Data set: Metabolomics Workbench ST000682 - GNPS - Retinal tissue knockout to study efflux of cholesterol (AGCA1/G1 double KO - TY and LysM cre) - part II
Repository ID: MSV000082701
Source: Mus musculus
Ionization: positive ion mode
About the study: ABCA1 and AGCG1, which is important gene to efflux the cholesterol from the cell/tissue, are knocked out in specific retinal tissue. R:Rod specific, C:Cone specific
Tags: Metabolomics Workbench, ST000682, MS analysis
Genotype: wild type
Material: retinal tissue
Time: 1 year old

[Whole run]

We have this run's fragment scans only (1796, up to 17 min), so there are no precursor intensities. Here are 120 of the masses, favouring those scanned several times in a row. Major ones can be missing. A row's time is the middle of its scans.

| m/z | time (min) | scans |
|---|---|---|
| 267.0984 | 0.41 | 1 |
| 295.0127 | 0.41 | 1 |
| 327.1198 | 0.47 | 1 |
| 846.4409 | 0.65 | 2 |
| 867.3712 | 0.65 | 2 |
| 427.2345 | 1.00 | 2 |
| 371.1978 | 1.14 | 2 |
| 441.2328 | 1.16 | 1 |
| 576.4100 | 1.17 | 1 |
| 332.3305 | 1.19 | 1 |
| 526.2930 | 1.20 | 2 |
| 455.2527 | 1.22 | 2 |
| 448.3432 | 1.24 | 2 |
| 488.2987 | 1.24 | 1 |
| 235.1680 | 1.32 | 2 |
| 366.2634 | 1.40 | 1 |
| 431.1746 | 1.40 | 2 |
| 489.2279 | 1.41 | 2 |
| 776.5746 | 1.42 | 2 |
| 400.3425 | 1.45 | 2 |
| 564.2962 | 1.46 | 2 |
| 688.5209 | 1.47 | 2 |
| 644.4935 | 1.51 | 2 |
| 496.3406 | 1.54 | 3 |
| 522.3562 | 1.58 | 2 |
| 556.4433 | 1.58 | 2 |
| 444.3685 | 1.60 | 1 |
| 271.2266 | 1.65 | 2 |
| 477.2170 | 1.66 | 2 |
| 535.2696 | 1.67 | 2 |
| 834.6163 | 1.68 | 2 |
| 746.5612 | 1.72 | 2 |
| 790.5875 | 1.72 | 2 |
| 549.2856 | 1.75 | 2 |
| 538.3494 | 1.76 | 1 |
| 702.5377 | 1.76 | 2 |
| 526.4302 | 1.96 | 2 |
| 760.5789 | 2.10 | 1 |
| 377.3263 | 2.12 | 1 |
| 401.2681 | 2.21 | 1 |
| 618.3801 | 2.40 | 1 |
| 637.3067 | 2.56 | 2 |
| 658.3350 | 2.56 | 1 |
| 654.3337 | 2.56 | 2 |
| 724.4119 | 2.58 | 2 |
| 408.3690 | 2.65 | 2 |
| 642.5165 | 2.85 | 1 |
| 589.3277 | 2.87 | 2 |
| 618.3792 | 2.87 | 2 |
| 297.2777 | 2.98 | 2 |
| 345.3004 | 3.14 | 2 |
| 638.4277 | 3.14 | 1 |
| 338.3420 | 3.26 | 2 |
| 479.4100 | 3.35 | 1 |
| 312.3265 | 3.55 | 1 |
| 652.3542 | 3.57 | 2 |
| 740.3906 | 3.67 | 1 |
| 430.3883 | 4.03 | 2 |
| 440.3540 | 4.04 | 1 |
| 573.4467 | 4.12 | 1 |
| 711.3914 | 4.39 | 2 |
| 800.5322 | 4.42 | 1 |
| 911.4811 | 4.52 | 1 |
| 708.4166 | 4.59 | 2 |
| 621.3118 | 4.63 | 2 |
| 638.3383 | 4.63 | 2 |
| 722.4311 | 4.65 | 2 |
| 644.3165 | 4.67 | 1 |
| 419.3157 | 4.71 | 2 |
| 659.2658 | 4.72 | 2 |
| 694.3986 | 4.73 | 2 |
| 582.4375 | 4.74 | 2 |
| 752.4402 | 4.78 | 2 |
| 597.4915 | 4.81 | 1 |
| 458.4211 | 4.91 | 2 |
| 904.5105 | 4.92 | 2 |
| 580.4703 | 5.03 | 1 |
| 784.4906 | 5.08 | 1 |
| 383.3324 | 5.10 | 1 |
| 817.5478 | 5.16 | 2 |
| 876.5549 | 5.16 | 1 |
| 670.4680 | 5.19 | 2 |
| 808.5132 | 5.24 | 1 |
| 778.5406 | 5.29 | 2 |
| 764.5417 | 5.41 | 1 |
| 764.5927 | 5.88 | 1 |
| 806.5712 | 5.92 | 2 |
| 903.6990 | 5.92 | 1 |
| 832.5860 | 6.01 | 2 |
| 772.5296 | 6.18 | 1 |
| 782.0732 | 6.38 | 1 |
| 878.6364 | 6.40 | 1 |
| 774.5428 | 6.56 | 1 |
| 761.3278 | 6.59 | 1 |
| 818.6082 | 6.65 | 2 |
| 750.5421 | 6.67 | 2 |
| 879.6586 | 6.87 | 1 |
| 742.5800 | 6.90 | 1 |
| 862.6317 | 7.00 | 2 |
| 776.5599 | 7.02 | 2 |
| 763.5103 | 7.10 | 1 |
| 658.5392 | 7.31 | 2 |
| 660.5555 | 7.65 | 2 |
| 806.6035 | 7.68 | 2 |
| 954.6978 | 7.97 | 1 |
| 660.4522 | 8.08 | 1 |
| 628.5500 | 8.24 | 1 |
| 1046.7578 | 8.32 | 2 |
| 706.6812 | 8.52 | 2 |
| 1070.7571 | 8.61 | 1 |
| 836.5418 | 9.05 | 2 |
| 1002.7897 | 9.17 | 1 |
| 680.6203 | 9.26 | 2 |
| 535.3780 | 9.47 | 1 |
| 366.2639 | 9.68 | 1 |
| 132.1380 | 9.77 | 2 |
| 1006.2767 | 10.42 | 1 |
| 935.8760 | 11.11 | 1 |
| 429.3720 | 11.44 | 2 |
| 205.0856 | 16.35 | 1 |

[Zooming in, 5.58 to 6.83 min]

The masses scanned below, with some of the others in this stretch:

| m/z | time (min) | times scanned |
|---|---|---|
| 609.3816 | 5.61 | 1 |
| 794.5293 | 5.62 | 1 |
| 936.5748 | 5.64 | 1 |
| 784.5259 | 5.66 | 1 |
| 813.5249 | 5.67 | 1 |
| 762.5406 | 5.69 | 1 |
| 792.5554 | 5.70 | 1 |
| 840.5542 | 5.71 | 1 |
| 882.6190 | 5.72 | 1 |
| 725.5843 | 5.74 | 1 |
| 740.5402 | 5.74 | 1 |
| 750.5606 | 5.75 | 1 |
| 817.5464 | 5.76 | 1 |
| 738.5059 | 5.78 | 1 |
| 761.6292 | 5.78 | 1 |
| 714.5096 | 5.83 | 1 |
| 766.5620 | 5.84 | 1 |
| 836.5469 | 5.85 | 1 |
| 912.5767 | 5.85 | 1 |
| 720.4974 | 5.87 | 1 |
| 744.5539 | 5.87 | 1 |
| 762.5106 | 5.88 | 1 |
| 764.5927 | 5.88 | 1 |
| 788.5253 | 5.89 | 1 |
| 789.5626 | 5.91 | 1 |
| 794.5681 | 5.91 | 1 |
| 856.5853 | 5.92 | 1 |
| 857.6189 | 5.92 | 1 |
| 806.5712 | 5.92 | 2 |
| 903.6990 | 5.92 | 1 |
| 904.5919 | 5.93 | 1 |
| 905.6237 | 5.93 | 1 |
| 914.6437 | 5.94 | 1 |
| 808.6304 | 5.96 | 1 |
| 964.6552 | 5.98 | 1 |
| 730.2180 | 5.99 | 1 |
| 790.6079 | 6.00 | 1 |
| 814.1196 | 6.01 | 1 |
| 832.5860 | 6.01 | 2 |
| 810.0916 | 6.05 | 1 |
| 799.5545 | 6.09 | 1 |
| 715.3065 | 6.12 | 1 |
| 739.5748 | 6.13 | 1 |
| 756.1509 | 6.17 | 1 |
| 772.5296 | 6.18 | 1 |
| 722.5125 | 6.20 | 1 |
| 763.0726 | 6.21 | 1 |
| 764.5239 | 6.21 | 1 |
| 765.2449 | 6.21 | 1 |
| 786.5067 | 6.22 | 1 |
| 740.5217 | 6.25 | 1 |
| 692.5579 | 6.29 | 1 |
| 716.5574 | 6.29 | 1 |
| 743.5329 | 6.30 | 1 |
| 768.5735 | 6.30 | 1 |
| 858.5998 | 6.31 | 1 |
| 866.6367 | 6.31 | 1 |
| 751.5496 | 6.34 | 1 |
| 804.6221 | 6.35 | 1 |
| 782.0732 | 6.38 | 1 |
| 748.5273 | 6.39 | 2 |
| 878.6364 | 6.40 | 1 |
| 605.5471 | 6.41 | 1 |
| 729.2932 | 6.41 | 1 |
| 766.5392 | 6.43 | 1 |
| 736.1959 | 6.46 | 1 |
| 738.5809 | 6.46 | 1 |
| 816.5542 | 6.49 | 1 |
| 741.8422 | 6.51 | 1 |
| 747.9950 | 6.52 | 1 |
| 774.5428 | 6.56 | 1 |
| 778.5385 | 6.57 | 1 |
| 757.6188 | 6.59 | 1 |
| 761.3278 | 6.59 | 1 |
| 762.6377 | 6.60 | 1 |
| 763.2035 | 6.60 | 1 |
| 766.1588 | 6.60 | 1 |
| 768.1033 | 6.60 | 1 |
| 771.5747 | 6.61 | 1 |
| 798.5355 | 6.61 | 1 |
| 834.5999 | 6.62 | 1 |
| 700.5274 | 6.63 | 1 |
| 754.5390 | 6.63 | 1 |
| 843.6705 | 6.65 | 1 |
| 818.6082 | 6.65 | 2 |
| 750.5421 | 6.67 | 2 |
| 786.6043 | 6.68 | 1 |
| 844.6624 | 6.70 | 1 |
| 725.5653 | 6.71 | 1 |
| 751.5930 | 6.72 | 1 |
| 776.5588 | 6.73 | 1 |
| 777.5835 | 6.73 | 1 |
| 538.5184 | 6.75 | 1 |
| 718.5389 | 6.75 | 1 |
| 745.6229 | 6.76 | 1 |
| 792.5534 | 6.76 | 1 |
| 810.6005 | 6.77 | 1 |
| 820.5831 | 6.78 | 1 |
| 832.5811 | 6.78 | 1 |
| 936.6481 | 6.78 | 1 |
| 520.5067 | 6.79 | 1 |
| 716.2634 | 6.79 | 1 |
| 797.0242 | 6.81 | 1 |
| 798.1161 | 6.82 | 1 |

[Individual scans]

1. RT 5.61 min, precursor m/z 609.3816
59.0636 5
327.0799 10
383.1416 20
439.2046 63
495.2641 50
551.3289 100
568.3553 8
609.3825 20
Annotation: Best ion formula, uncertain: C36H54N2O4P+. This ion alone may not settle the call. Confidence 0.87.
Assigned peaks: 383.1416 = C22H24O4P+; 439.2046 = C26H32O4P+; 495.2641 = C30H40O4P+; 551.3289 = C34H48O4P+ loss of C2H6N2; 568.3553 = C34H51NO4P+ loss of C2H3N; 609.3825 = precursor

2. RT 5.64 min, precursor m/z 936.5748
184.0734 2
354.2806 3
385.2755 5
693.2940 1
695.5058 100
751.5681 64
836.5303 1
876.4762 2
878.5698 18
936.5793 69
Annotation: Likely the lipid PS 48:12 (C54H82NO10P, [M+H]+). This scan alone may not settle the call. Confidence 0.78.
Assigned peaks: 385.2755 = C25H37O3+; 695.5058 = C47H67O4+; 878.5698 = C52H81NO8P+ loss of C2H2O2; 936.5793 = precursor

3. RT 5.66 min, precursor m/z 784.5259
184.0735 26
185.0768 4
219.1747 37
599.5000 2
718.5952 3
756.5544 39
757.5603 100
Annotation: Best ion formula, uncertain: C48H70N3O6+. This ion alone may not settle the call. Some main peaks are unassigned, so the spectrum may be mixed.

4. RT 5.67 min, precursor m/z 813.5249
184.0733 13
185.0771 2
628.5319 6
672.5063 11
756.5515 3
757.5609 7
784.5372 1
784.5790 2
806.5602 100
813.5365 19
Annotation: Best ion formula, uncertain: C47H75NO8P+. What was isolated is the M+1 isotope of that ion.

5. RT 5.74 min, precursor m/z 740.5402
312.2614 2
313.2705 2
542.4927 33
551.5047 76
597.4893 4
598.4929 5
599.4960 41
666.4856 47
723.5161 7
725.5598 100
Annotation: The ion is best explained as C38H79NO10P+.
Assigned peaks: 542.4927 = C36H64NO2+; 551.5047 = C35H67O4+; 723.5161 = C38H76O10P+ loss of NH3

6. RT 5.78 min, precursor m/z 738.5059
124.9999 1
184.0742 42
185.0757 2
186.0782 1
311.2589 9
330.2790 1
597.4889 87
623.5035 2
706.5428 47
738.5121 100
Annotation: Composition C41H73NO8P+; not identified further. Confidence 0.99. Likely class: Glycerophospholipids.
Assigned peaks: 184.0742 = C5H15NO4P+; 311.2589 = C19H35O3+; 597.4889 = C39H65O4+; 738.5121 = precursor

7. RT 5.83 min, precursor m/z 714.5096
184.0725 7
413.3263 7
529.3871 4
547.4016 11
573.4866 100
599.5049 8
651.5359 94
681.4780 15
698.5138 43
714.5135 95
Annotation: The ion is best explained as C39H73NO8P+.
Assigned peaks: 184.0725 = C5H15NO4P+; 413.3263 = C24H45O5+; 573.4866 = C37H65O4+; 714.5135 = precursor

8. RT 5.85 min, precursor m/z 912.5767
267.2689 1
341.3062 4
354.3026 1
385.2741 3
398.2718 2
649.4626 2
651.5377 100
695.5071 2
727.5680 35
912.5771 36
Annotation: phosphatidylserine; PS 46:10; C52H82NO10P; [M+H]+. Only the total of carbons and double bonds is known.
Assigned peaks: 341.3062 = C21H41O3+; 912.5771 = precursor

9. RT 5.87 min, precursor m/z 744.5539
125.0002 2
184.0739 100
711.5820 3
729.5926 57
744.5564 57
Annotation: Likely formula C41H78NO8P ([M+H]+, ion C41H79NO8P+). Confidence 0.96.
Assigned peaks: 184.0739 = C5H15NO4P+; 744.5564 = precursor

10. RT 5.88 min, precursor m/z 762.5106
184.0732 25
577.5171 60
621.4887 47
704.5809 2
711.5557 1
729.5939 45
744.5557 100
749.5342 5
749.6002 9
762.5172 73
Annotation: Precursor ion composition C43H73NO8P+; no structure assigned.
Assigned peaks: 184.0732 = C5H15NO4P+; 577.5171 = C37H69O4+; 621.4887 = C41H65O4+

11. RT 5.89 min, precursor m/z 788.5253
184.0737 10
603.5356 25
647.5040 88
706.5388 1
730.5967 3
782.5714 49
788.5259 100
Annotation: Composition C45H75NO8P+; not identified further. Confidence 0.97.
Assigned peaks: 184.0737 = C5H15NO4P+; 603.5356 = C39H71O4+; 647.5040 = C43H67O4+; 788.5259 = precursor

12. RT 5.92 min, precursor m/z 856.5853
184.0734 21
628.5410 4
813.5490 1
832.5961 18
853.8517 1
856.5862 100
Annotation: phosphatidylcholine; PC 42:9; C50H82NO8P; [M+H]+.
Assigned peaks: 184.0734 = C5H15NO4P+; 628.5410 = C37H75NO4P+; 856.5862 = precursor

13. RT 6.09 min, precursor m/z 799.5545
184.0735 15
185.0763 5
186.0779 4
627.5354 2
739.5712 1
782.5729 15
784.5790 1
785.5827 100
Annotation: Best ion formula, uncertain: C41H81N2NaO9P+. This ion alone may not settle the call. Some main peaks are unassigned, so the spectrum may be mixed.

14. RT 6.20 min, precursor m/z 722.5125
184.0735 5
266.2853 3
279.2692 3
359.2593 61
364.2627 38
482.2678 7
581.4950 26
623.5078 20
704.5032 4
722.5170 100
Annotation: Composition C41H73NO7P+; not identified further. Confidence 1.00.
Assigned peaks: 184.0735 = C5H15NO4P+; 266.2853 = C18H36N+; 279.2692 = C19H35O+; 359.2593 = C23H35O3+; 482.2678 = C25H41NO6P+; 581.4950 = C39H65O3+; 704.5032 = C41H71NO6P+ loss of H2O; 722.5170 = precursor

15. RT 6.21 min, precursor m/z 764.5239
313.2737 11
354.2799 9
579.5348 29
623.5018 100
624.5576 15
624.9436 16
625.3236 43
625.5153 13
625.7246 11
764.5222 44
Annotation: Fragments are those of a phosphatidylethanolamine. Mass fits PE 38:6, C43H74NO8P, as [M+H]+.
Assigned peaks: 313.2737 = C19H37O3+; 354.2799 = C24H36NO+; 579.5348 = C37H71O4+; 764.5222 = precursor

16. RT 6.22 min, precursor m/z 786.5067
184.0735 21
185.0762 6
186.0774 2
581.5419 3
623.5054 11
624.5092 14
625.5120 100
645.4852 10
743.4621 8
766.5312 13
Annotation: Elutes with scan 15, and together they fit one molecule, C43H74NO8P, as [M+H]+ there and [M+Na]+ here. The ion is then C43H74NNaO8P+.
Assigned peaks: 623.5054 = C41H67O4+; 645.4852 = C41H66NaO4+; 743.4621 = C41H69NaO8P+ loss of C2H5N

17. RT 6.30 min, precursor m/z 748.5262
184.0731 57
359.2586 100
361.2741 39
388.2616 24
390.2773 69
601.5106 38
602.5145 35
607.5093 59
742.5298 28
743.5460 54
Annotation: Composition C43H75NO7P+; not identified further. Confidence 1.00.
Assigned peaks: 184.0731 = C5H15NO4P+; 359.2586 = C23H35O3+; 361.2741 = C23H37O3+; 388.2616 = C20H39NO4P+; 602.5145 = C38H68NO4+; 607.5093 = C41H67O3+

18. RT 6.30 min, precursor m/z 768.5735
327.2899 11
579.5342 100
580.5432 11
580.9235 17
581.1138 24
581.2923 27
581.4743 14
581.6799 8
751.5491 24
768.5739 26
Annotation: PG 34:0, C40H79O10P, [M+NH4]+; phosphatidylglycerol (or its isomer BMP) by its class-specific fragments.
Assigned peaks: 327.2899 = C20H39O3+; 579.5342 = C37H71O4+; 751.5491 = C40H80O10P+ loss of NH3; 768.5739 = precursor

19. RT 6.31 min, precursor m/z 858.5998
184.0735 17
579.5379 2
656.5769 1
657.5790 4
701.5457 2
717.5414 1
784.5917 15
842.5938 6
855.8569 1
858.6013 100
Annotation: [M+H]+ of PC 42:8, C50H84NO8P (rule-based lipid annotation).
Assigned peaks: 184.0735 = C5H15NO4P+; 657.5790 = C43H77O4+; 858.6013 = precursor

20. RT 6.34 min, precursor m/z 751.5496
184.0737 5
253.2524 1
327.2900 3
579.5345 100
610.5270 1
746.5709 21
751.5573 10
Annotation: Comes out with scan 18, and together they fit one molecule, C40H79O10P, as [M+NH4]+ there and [M+H]+ here. So this ion is probably C40H80O10P+.
Assigned peaks: 579.5345 = C37H71O4+; 751.5573 = precursor

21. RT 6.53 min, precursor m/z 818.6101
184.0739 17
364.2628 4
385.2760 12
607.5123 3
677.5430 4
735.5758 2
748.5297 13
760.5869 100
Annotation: Best ion formula, uncertain: C48H85NO7P+. Some main peaks are unassigned, so the spectrum may be mixed.

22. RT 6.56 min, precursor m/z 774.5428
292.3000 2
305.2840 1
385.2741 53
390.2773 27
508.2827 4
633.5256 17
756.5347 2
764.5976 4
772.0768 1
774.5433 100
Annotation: Composition C45H77NO7P+; not identified further. Confidence 1.00. Likely class: Glycerophospholipids.
Assigned peaks: 385.2741 = C25H37O3+; 508.2827 = C27H43NO6P+; 633.5256 = C43H69O3+; 756.5347 = C45H75NO6P+ loss of H2O; 774.5433 = precursor

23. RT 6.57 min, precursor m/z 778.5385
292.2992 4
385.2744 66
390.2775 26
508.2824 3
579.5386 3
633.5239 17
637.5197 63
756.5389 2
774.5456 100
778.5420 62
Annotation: Lipid: PE 39:6 (C44H76NO8P, [M+H]+).
Assigned peaks: 385.2744 = C25H37O3+; 637.5197 = C42H69O4+; 778.5420 = precursor

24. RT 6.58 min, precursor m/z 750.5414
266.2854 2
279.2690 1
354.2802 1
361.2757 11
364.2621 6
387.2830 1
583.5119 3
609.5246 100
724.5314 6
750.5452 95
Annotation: Composition C43H77NO7P+; not identified further. Confidence 1.00.
Assigned peaks: 361.2757 = C23H37O3+; 609.5246 = C41H69O3+; 724.5314 = C41H75NO7P+ loss of C2H2; 750.5452 = precursor

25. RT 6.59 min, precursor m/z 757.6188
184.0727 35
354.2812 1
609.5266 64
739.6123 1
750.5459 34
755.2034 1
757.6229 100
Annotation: Lipid: SM 38:2;O2 (C43H85N2O6P, [M+H]+). Sum composition; the individual chains are not resolved.
Assigned peaks: 184.0727 = C5H15NO4P+; 757.6229 = precursor

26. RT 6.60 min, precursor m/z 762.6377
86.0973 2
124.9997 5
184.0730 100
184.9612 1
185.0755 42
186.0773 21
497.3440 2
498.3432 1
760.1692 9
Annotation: [M+H]+ of PC O-35:0, C43H88NO7P (rule-based lipid annotation).
Assigned peaks: 124.9997 = C2H6O4P+; 184.0730 = C5H15NO4P+

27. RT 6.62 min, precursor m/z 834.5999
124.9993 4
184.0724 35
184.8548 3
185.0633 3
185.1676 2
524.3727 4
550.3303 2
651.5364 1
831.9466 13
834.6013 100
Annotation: PC 40:6, C48H84NO8P, [M+H]+; phosphatidylcholine by its class-specific fragments.
Assigned peaks: 124.9993 = C2H6O4P+; 550.3303 = C30H49NO6P+; 834.6013 = precursor

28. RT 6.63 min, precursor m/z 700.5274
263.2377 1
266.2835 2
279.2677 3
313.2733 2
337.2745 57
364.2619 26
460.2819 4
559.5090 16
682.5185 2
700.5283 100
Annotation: Composition C39H75NO7P+; not identified further. Confidence 1.00. Likely class: Glycerophospholipids.
Assigned peaks: 279.2677 = C19H35O+; 337.2745 = C21H37O3+; 460.2819 = C23H43NO6P+; 559.5090 = C37H67O3+; 700.5283 = precursor

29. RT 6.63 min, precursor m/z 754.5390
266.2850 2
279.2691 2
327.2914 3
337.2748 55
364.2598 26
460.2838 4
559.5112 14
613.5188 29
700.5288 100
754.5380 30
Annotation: Likely formula C42H76NO8P ([M+H]+, ion C42H77NO8P+). Confidence 0.96.
Assigned peaks: 337.2748 = C21H37O3+; 364.2598 = C18H39NO4P+; 613.5188 = C40H69O4+; 700.5288 = C39H75NO7P+ loss of C3H2O; 754.5380 = precursor

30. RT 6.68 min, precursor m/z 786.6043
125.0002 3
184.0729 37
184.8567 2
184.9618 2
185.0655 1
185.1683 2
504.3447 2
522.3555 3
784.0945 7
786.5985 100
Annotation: PC 36:2, C44H84NO8P, [M+H]+; phosphatidylcholine by its class-specific fragments.
Assigned peaks: 125.0002 = C2H6O4P+; 184.0729 = C5H15NO4P+; 504.3447 = C26H51NO6P+; 522.3555 = C26H53NO7P+; 786.5985 = precursor

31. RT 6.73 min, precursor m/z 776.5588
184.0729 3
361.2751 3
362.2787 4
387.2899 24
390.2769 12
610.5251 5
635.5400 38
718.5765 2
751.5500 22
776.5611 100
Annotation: Composition C45H79NO7P+; not identified further. Confidence 0.99.
Assigned peaks: 184.0729 = C5H15NO4P+; 361.2751 = C23H37O3+; 387.2899 = C25H39O3+; 390.2769 = C20H41NO4P+; 635.5400 = C43H71O3+; 751.5500 = C43H78NO7P+•; 776.5611 = precursor

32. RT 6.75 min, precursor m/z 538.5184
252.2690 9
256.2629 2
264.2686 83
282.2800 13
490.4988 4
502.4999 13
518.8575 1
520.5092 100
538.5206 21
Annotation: Lipid: Cer 18:1;O2/16:0 (C34H67NO3, [M+H]+).
Assigned peaks: 252.2690 = C17H34N+; 264.2686 = C18H34N+; 282.2800 = C18H36NO+; 490.4988 = C33H64NO+ loss of CH4O2; 502.4999 = C34H64NO+ loss of 2 H2O; 520.5092 = C34H66NO2+ loss of H2O; 538.5206 = precursor

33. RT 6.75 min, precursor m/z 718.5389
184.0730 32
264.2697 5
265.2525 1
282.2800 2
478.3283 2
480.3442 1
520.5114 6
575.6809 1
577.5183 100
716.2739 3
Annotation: Composition C39H77NO8P+; not identified further. Confidence 1.00. Likely class: Glycerophospholipids.
Assigned peaks: 184.0730 = C5H15NO4P+; 264.2697 = C18H34N+; 520.5114 = C34H66NO2+; 577.5183 = C37H69O4+

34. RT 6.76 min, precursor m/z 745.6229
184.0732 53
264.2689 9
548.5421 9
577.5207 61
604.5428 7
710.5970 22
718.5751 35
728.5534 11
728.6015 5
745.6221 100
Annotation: sphingomyelin; SM 37:1;O2; C42H85N2O6P; [M+H]+.
Assigned peaks: 184.0732 = C5H15NO4P+; 264.2689 = C18H34N+; 548.5421 = C36H70NO2+; 604.5428 = C35H75NO4P+; 745.6221 = precursor

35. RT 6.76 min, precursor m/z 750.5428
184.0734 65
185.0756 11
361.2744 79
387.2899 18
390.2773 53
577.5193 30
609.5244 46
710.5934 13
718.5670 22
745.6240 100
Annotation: Composition C43H77NO7P+; not identified further. Confidence 1.00.
Assigned peaks: 184.0734 = C5H15NO4P+; 361.2744 = C23H37O3+; 387.2899 = C25H39O3+; 577.5193 = C37H69O4+; 609.5244 = C41H69O3+

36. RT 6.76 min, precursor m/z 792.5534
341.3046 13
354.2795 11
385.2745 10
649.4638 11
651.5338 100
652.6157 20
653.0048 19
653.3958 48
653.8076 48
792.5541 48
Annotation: phosphatidylethanolamine; PE 40:6; C45H78NO8P; [M+H]+. Sum composition; the individual chains are not resolved.
Assigned peaks: 341.3046 = C21H41O3+; 354.2795 = C24H36NO+; 385.2745 = C25H37O3+; 792.5541 = precursor

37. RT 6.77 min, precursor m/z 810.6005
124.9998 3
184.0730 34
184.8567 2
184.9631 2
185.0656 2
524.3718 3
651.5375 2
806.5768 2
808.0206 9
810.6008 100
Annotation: Fragments are those of a phosphatidylcholine. Mass fits PC 38:4, C46H84NO8P, as [M+H]+. Sum composition; the individual chains are not resolved.
Assigned peaks: 124.9998 = C2H6O4P+; 184.0730 = C5H15NO4P+; 524.3718 = C26H55NO7P+; 651.5375 = C43H71O4+; 810.6008 = precursor

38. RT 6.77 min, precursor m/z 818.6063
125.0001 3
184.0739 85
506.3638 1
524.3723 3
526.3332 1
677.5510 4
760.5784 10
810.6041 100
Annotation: [M+H]+ of PC O-40:7, C48H84NO7P (rule-based lipid annotation).
Assigned peaks: 184.0739 = C5H15NO4P+

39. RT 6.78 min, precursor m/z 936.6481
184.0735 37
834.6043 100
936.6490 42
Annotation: Tentatively the lipid PC 48:11 (C56H90NO8P, [M+H]+). Confidence 0.53.
Assigned peaks: 184.0735 = C5H15NO4P+; 936.6490 = precursor

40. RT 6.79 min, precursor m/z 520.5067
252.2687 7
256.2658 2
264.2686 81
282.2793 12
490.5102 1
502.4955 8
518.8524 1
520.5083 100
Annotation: Elutes with scan 32, and together they fit one molecule, C34H67NO3, as [M+H]+ there and [M+H-H2O]+ here. The ion is then C34H66NO2+.
Assigned peaks: 252.2687 = C17H34N+; 264.2686 = C18H34N+; 282.2793 = C18H36NO+; 520.5083 = precursor

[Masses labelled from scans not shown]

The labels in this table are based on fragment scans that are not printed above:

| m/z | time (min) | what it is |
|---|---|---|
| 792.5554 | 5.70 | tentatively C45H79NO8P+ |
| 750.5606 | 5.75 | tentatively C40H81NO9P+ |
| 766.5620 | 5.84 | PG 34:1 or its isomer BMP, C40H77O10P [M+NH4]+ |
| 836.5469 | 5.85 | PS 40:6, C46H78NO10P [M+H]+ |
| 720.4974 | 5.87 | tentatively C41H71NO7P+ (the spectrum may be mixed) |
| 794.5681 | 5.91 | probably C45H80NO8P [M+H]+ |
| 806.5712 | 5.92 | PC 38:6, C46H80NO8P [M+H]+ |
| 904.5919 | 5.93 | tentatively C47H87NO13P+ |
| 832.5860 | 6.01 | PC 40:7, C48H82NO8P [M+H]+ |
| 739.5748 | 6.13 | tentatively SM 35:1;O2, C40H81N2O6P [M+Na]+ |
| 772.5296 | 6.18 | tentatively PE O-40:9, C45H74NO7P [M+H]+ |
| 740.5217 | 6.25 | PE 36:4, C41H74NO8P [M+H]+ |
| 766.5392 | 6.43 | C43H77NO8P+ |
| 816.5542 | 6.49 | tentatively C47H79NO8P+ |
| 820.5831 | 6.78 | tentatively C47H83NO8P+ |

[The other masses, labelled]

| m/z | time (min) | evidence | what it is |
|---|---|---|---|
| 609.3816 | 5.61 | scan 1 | tentatively C36H54N2O4P+ |
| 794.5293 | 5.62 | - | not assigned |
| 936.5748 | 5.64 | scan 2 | likely PS 48:12, C54H82NO10P [M+H]+ |
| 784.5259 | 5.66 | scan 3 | tentatively C48H70N3O6+ (the spectrum may be mixed) |
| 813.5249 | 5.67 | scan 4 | perhaps an isotope peak of C47H75NO8P+ |
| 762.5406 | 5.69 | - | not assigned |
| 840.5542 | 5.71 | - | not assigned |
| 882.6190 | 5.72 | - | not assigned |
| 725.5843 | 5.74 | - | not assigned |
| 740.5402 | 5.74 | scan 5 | C38H79NO10P+ |
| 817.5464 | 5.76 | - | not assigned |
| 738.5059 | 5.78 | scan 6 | C41H73NO8P+ |
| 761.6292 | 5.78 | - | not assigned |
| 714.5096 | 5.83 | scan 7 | C39H73NO8P+ |
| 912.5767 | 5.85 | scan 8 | PS 46:10, C52H82NO10P [M+H]+ |
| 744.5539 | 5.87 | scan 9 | probably C41H78NO8P [M+H]+ |
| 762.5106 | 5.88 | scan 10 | C43H73NO8P+ |
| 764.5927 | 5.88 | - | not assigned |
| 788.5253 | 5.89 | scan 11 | C45H75NO8P+ |
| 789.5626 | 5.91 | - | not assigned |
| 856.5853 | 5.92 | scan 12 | PC 42:9, C50H82NO8P [M+H]+ |
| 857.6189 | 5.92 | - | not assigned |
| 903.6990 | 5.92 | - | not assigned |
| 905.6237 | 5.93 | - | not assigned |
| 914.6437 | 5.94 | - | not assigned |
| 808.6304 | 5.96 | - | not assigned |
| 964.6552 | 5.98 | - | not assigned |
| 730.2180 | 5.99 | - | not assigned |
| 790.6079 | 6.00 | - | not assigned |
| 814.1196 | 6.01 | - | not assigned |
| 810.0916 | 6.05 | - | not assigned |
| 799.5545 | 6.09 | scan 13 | tentatively C41H81N2NaO9P+ (the spectrum may be mixed) |
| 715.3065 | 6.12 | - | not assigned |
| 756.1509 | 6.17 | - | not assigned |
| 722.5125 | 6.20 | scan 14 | C41H73NO7P+ |
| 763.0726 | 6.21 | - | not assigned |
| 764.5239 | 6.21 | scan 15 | PE 38:6, C43H74NO8P [M+H]+ |
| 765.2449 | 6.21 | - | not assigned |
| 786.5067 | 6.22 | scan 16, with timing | probably [M+Na]+ of the molecule that gives 764.5239 (PE 38:6) |
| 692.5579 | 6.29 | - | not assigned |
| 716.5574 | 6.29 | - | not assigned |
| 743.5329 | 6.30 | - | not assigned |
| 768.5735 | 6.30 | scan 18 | PG 34:0 or its isomer BMP, C40H79O10P [M+NH4]+ |
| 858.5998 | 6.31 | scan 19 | PC 42:8, C50H84NO8P [M+H]+ |
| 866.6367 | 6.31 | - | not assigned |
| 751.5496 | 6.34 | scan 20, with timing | probably [M+H]+ of the molecule that gives 768.5735 (PG 34:0 or its isomer BMP) |
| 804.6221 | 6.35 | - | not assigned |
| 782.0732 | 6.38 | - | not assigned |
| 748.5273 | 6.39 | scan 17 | C43H75NO7P+ |
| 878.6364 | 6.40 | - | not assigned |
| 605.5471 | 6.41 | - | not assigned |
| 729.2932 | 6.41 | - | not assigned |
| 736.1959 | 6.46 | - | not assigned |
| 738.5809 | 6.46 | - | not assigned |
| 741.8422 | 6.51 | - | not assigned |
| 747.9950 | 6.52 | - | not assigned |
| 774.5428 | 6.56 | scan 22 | C45H77NO7P+ |
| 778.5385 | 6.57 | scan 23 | PE 39:6, C44H76NO8P [M+H]+ |
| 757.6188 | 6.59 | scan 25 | SM 38:2;O2, C43H85N2O6P [M+H]+ |
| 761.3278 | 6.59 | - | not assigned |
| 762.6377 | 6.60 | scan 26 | PC O-35:0, C43H88NO7P [M+H]+ |
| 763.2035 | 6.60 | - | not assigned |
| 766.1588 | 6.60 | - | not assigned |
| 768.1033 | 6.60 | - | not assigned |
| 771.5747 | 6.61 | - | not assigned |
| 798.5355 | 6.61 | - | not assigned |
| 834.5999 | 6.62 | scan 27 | PC 40:6, C48H84NO8P [M+H]+ |
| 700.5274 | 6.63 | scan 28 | C39H75NO7P+ |
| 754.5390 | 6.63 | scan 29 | probably C42H76NO8P [M+H]+ |
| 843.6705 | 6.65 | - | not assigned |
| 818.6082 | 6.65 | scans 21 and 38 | PC O-40:7, C48H84NO7P [M+H]+ |
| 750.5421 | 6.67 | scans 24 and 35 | C43H77NO7P+ |
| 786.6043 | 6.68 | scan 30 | PC 36:2, C44H84NO8P [M+H]+ |
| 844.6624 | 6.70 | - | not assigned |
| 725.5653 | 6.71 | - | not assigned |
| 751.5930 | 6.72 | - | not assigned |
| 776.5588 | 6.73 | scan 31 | C45H79NO7P+ |
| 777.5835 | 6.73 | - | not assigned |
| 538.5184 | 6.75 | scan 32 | Cer 18:1;O2/16:0, C34H67NO3 [M+H]+ |
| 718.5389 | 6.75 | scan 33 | C39H77NO8P+ |
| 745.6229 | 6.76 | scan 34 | SM 37:1;O2, C42H85N2O6P [M+H]+ |
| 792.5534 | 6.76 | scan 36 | PE 40:6, C45H78NO8P [M+H]+ |
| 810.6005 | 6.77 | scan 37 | PC 38:4, C46H84NO8P [M+H]+ |
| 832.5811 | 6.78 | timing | probably [M+Na]+ of the molecule that gives 810.6005 (PC 38:4) |
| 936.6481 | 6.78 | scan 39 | tentatively PC 48:11, C56H90NO8P [M+H]+ |
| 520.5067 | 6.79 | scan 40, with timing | probably [M+H-H2O]+ of the molecule that gives 538.5184 (Cer 18:1;O2/16:0) |
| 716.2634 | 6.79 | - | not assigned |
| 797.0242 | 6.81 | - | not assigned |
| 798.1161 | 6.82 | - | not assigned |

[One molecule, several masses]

- At 6.21 min, 2 masses probably come from one molecule, PE 38:6 (C43H74NO8P): 764.5239 [M+H]+ and 786.5067 [M+Na]+.
- At 6.30 min, 2 masses probably come from one molecule, PG 34:0 or its isomer BMP (C40H79O10P): 768.5735 [M+NH4]+ and 751.5496 [M+H]+.
- At 6.75 min, 2 masses probably come from one molecule, Cer 18:1;O2/16:0 (C34H67NO3): 538.5184 [M+H]+ and 520.5067 [M+H-H2O]+.
- At 6.77 min, 2 masses probably come from one molecule, PC 38:4 (C46H84NO8P): 810.6005 [M+H]+ and 832.5811 [M+Na]+.